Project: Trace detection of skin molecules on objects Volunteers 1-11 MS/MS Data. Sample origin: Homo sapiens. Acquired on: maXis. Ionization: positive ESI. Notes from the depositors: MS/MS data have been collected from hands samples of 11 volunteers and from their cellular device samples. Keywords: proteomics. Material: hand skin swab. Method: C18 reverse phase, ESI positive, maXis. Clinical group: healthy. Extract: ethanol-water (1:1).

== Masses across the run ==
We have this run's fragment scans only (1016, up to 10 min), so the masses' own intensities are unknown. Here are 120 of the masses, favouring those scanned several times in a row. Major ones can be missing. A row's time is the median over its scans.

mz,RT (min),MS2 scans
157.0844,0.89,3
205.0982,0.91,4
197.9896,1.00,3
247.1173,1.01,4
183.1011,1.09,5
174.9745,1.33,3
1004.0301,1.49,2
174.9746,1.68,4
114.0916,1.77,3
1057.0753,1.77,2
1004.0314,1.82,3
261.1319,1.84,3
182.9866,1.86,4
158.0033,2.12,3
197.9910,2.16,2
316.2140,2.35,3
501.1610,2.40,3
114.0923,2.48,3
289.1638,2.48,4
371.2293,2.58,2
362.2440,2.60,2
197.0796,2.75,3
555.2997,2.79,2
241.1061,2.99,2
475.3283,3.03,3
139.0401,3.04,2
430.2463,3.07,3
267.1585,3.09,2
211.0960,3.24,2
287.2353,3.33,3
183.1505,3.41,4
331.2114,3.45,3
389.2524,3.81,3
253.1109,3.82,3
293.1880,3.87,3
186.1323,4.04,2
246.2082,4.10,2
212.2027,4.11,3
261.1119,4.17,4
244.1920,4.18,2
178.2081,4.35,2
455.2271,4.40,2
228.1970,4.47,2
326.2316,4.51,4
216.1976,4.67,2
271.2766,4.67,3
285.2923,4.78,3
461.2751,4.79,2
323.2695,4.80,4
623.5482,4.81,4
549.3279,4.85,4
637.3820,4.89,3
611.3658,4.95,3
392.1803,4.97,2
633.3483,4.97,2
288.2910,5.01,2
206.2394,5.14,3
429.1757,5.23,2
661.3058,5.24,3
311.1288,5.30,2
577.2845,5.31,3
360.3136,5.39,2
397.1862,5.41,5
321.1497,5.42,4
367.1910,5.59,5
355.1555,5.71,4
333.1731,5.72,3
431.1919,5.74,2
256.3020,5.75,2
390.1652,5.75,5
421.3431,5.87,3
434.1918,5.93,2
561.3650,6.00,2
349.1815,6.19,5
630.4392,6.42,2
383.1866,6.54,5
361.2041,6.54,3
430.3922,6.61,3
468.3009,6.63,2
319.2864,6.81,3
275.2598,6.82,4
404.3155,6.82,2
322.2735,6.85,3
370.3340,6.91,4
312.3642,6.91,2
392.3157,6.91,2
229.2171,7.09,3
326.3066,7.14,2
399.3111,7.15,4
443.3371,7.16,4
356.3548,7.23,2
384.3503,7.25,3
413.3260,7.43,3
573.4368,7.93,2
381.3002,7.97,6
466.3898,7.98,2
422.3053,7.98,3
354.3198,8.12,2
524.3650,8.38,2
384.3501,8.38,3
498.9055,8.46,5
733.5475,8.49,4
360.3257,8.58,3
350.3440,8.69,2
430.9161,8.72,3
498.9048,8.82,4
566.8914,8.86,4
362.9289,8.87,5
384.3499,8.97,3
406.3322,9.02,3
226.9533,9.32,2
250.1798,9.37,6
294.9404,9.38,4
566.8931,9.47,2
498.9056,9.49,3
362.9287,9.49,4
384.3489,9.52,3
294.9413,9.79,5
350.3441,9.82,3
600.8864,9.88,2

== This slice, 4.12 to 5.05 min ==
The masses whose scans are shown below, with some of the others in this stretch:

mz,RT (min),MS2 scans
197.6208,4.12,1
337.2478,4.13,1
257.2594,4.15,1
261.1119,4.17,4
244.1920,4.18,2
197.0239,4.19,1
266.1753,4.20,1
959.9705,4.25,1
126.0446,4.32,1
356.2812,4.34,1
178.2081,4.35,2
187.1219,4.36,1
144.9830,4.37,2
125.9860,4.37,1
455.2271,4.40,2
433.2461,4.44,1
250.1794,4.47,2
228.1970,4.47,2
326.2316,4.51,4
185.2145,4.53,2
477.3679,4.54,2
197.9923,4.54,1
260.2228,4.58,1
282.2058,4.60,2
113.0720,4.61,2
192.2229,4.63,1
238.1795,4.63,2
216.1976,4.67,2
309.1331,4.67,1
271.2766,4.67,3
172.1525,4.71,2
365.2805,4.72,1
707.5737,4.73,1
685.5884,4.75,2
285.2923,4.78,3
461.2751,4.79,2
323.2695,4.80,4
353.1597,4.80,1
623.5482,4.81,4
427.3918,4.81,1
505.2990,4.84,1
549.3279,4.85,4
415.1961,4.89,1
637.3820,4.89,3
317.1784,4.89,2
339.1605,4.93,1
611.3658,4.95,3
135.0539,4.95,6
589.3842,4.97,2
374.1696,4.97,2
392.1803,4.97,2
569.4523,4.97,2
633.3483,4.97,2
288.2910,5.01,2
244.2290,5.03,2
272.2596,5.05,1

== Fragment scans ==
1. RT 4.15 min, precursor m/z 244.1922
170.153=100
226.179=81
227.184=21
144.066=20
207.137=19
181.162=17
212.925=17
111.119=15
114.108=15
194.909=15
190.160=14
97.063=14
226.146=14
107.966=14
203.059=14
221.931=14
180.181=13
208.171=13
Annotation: Mass differences fit H2O to 226.179. Likely formula C13H25NO3 ([M+H]+, ion C13H26NO3+).

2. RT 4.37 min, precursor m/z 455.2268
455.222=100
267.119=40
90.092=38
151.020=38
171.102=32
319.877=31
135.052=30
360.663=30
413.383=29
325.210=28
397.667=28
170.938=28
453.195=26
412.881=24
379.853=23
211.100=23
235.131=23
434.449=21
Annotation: Best ion formula, uncertain: C21H36NaO9+. Another ion of the same compound would help confirm this. Some main peaks are unassigned, so the spectrum may be mixed.

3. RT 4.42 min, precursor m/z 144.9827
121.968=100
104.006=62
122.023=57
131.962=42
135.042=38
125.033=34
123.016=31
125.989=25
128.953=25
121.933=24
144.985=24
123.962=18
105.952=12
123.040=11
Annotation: Best ion formula, uncertain: C2H7ClO3P+. Some main peaks are unassigned, so the spectrum may be mixed.

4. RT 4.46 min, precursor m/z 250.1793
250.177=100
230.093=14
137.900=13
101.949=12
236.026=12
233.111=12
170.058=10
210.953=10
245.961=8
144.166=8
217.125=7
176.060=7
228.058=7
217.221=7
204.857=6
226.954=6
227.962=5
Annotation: Ion formula C13H25NNaO2+; adduct and structure open. Another ion of the same compound would help confirm this.

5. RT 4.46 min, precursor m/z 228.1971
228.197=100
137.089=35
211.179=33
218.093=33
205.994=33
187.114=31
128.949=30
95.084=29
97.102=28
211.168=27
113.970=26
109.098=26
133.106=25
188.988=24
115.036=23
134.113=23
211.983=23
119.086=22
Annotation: Mass differences fit NH3 to 211.168. Best ion formula, uncertain: C13H26NO2+. Some main peaks are unassigned, so the spectrum may be mixed.

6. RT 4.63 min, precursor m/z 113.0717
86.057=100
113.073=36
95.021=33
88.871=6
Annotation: Ion formula C5H9N2O+; adduct and structure open. This scan alone may not settle the call. Some main peaks are unassigned, so the spectrum may be mixed.

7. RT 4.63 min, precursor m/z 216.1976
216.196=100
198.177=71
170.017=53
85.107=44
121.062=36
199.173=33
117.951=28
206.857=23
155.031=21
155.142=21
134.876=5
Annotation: Best ion formula, uncertain: C12H26NO2+. Some main peaks are unassigned, so the spectrum may be mixed.

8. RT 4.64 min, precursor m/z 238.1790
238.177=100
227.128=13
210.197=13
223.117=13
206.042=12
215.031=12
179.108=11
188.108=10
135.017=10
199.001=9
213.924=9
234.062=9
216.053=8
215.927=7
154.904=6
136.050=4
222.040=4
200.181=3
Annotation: Ion formula C12H25NNaO2+; adduct and structure open. Another ion of the same compound would help confirm this.

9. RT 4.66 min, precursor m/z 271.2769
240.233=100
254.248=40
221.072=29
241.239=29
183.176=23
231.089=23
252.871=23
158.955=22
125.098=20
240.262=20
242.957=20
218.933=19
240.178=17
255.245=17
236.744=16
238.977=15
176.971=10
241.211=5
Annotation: Mass differences fit NH3 to 254.248, CH5N to 240.233. Tentative formulas, best first: C16H35N2O+ 0.44. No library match.

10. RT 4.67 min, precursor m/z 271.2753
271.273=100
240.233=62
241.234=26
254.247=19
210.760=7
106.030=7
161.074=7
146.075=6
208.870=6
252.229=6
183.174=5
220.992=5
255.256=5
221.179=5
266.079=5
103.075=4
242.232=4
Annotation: Mass differences fit NH3 to 254.247. Likely formula C16H34N2O ([M+H]+, ion C16H35N2O+). This scan alone may not settle the call.

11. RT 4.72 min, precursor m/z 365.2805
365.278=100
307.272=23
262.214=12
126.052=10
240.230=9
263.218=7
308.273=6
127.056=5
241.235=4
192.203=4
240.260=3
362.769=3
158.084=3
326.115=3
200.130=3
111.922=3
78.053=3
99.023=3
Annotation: [M+Na]+ of C19H38N2O3: Lauramidopropyl betaine, CCCCCCCCCCCC(=O)NCCC[N+](C)(C)CC(=O)[O-], or an isomer much like it.

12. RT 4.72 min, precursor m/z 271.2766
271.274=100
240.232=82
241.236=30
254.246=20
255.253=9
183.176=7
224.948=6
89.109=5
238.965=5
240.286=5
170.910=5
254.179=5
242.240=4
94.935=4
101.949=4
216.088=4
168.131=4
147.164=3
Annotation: Mass differences fit CH5N to 240.232. [M+H]+ of C16H34N2O; a weak lead is putrescine-C12:0, CCCCCCCCCCCC(=O)NCCCCN or something close to it. This scan alone may not settle the call.

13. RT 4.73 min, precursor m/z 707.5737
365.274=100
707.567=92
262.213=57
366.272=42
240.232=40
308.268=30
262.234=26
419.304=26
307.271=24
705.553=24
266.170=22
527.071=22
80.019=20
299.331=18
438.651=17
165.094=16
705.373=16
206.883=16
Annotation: Comes out with scan 11, and together they fit one molecule, C19H38N2O3, as [M+Na]+ there and [2M+Na]+ here. That would make the ion C38H76N4NaO6+.

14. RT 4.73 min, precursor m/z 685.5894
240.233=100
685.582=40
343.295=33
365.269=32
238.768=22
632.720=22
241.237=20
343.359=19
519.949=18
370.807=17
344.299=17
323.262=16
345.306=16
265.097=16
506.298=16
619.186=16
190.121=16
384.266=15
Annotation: Comes out with scan 11, and together they fit one molecule, C19H38N2O3, as [M+Na]+ there and [2M+H]+ here. So this ion is probably C38H77N4O6+.

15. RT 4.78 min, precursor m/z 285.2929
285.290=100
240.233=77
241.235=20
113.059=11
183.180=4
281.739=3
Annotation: Mass differences fit C2H7N to 240.233. Likely formula C17H36N2O ([M+H]+, ion C17H37N2O+).
Chance of each structure for C17H36N2O [M+H]+: N-[3-(Dimethylamino)propyl]dodecanamide, CCCCCCCCCCCC(=O)NCCCN(C)C (13%); N-[2-(dimethylamino)ethyl]tridecanamide, CCCCCCCCCCCCC(=O)NCCN(C)C (12%); N-[3-(ethylamino)propyl]dodecanamide, CCCCCCCCCCCC(=O)NCCCNCC (7%); not listed (68%)

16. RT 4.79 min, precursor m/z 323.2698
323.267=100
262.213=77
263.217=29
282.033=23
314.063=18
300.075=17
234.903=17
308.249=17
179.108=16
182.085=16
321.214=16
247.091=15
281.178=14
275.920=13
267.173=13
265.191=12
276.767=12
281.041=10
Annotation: Ion formula C17H36N2NaO2+; adduct and structure open. Another ion of the same compound would help confirm this. Some main peaks are unassigned, so the spectrum may be mixed.

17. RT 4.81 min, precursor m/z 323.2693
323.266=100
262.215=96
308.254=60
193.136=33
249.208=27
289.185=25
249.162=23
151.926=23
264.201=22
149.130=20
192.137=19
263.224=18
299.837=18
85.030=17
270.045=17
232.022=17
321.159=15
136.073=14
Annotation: Ion formula C17H36N2NaO2+; adduct and structure open. Another ion of the same compound would help confirm this.

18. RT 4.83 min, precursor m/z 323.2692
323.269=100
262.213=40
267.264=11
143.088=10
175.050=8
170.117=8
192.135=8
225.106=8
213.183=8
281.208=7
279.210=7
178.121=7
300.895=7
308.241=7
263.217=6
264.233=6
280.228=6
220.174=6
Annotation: Best ion formula, uncertain: C17H36N2NaO2+. Another ion of the same compound would help confirm this.

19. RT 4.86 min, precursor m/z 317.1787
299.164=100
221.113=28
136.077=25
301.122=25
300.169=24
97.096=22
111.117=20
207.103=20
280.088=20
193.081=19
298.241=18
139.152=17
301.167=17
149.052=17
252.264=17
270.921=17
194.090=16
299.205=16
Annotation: Best ion formula, uncertain: C19H25O4+. This scan alone may not settle the call. Some main peaks are unassigned, so the spectrum may be mixed.

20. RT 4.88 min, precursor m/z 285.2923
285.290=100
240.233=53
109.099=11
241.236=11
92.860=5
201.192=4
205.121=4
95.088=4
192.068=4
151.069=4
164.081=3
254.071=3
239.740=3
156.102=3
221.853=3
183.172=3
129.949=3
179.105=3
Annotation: Mass differences fit C2H7N to 240.233. Likely formula C17H36N2O ([M+H]+, ion C17H37N2O+).
Chance of each structure for C17H36N2O [M+H]+: N-[3-(Dimethylamino)propyl]dodecanamide, CCCCCCCCCCCC(=O)NCCCN(C)C (17%); N-[2-(dimethylamino)ethyl]tridecanamide, CCCCCCCCCCCCC(=O)NCCN(C)C (6%); N-[3-(ethylamino)propyl]dodecanamide, CCCCCCCCCCCC(=O)NCCCNCC (4%); not listed (73%)

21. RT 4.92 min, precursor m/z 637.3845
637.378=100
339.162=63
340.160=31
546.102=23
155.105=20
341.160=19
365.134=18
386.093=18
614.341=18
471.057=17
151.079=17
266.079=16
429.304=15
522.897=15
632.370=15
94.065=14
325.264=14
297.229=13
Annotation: Formula: undetermined. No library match.

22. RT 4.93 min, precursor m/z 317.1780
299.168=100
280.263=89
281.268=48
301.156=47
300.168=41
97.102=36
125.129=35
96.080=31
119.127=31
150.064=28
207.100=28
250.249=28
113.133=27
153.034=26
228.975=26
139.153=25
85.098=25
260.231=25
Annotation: Formula: undetermined. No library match.

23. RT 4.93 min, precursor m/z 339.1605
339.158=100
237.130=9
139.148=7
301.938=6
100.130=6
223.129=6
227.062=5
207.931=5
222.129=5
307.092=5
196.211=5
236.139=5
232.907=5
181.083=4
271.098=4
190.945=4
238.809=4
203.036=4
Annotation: Best ion formula, uncertain: C19H24NaO4+. Another ion of the same compound would help confirm this.

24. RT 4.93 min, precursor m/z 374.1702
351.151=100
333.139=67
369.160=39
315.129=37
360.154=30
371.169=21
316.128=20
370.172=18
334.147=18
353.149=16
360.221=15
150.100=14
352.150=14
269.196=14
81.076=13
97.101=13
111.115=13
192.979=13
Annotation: Formula: undetermined. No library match.

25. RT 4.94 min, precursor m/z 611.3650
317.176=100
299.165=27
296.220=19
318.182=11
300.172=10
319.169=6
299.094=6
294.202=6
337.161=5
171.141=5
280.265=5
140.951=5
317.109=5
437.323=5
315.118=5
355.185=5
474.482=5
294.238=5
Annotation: Ion formula C28H60NaO8S2+; adduct and structure open. Another ion of the same compound would help confirm this.

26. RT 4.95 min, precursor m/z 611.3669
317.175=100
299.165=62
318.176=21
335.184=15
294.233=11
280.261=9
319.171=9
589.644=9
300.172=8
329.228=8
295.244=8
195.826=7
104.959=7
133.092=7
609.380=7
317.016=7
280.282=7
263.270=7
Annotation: Ion formula C28H60NaO8S2+; adduct and structure open. Another ion of the same compound would help confirm this.

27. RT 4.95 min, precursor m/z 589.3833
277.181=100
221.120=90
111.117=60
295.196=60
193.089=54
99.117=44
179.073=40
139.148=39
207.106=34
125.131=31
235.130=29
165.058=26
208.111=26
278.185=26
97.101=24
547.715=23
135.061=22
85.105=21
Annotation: Ion formula C28H61O8S2+; adduct and structure open.

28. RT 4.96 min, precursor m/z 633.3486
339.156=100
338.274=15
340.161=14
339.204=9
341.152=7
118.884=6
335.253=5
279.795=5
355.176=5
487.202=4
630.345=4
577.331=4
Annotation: Best ion formula, uncertain: C39H45N4O4+.

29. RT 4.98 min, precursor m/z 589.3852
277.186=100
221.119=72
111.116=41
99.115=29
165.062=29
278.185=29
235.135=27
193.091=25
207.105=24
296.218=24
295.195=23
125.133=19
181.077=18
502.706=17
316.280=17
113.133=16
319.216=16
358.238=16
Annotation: Ion formula C28H61O8S2+; adduct and structure open. This scan alone may not settle the call.

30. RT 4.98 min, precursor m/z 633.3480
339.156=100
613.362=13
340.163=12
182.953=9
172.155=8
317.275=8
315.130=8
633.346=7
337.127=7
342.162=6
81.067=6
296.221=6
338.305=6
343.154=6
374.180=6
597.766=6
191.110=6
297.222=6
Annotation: Best ion formula, uncertain: C39H45N4O4+.

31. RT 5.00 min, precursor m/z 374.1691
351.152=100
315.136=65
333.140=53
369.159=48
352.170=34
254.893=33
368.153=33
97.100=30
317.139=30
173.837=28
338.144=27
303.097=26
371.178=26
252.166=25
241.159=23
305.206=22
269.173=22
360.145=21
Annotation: Mass differences fit 2 H2O to 338.144. Formula: undetermined. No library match.

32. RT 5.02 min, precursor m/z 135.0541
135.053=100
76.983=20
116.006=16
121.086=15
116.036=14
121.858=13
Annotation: Best ion formula, uncertain: C5H8N2NaO+. Another ion of the same compound would help confirm this.

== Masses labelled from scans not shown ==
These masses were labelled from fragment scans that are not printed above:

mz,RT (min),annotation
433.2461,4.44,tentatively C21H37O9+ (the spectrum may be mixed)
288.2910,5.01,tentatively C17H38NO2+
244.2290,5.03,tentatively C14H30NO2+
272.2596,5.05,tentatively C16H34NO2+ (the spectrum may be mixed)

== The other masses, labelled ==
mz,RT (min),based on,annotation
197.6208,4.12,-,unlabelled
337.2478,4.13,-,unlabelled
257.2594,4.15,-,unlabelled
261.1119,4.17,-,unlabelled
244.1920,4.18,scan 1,probably C13H25NO3 [M+H]+
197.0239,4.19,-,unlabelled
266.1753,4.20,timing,probably [M+Na]+ of the molecule that gives 244.1920 (C13H25NO3)
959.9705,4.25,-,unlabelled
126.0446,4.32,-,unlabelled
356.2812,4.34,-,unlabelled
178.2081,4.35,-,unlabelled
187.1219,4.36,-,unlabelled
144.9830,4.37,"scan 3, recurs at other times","tentatively C2H7ClO3P+ (the spectrum may be mixed) (perhaps background, or a peak's tail)"
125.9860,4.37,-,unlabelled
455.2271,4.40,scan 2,tentatively C21H36NaO9+ (the spectrum may be mixed)
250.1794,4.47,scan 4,probably C13H25NNaO2+
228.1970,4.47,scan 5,tentatively C13H26NO2+ (the spectrum may be mixed)
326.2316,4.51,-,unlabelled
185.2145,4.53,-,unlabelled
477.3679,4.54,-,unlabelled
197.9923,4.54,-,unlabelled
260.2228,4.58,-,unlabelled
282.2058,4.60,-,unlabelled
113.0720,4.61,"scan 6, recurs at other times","probably C5H9N2O+ (the spectrum may be mixed) (perhaps background, or a peak's tail)"
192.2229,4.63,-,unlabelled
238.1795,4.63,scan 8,probably C12H25NNaO2+
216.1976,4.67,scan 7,tentatively C12H26NO2+ (the spectrum may be mixed)
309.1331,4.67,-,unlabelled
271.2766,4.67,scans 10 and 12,"tentatively putrescine-C12:0 or an isomer, C16H34N2O [M+H]+"
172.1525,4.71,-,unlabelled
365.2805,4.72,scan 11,"likely Lauramidopropyl betaine or an isomer, C19H38N2O3 [M+Na]+, usually a lab contaminant"
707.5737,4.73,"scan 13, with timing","probably [2M+Na]+ of the molecule that gives 365.2805 (likely Lauramidopropyl betaine or an isomer), usually a lab contaminant"
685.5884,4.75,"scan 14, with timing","probably [2M+H]+ of the molecule that gives 365.2805 (likely Lauramidopropyl betaine or an isomer), usually a lab contaminant"
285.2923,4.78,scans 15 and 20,probably C17H36N2O [M+H]+
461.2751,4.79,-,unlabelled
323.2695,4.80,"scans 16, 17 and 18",probably C17H36N2NaO2+ (the spectrum may be mixed)
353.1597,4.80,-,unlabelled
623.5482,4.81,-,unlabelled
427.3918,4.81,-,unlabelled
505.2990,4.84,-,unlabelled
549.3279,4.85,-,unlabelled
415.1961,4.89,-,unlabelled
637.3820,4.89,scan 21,unlabelled
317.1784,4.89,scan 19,tentatively C19H25O4+ (the spectrum may be mixed)
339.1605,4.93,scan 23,tentatively C19H24NaO4+
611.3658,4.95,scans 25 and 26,probably C28H60NaO8S2+
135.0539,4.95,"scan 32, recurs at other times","tentatively C5H8N2NaO+ (perhaps background, or a peak's tail)"
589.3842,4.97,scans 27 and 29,C28H61O8S2+
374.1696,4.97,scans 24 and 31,unlabelled
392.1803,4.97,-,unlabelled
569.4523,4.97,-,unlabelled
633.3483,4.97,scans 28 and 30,tentatively C39H45N4O4+

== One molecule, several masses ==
- At 4.18 min, 2 masses probably come from one molecule, C13H25NO3: 244.1920 [M+H]+ and 266.1753 [M+Na]+.
- At 4.72 min, 3 masses probably come from one molecule, likely Lauramidopropyl betaine or an isomer (C19H38N2O3), usually a lab contaminant: 365.2805 [M+Na]+, 685.5884 [2M+H]+ and 707.5737 [2M+Na]+.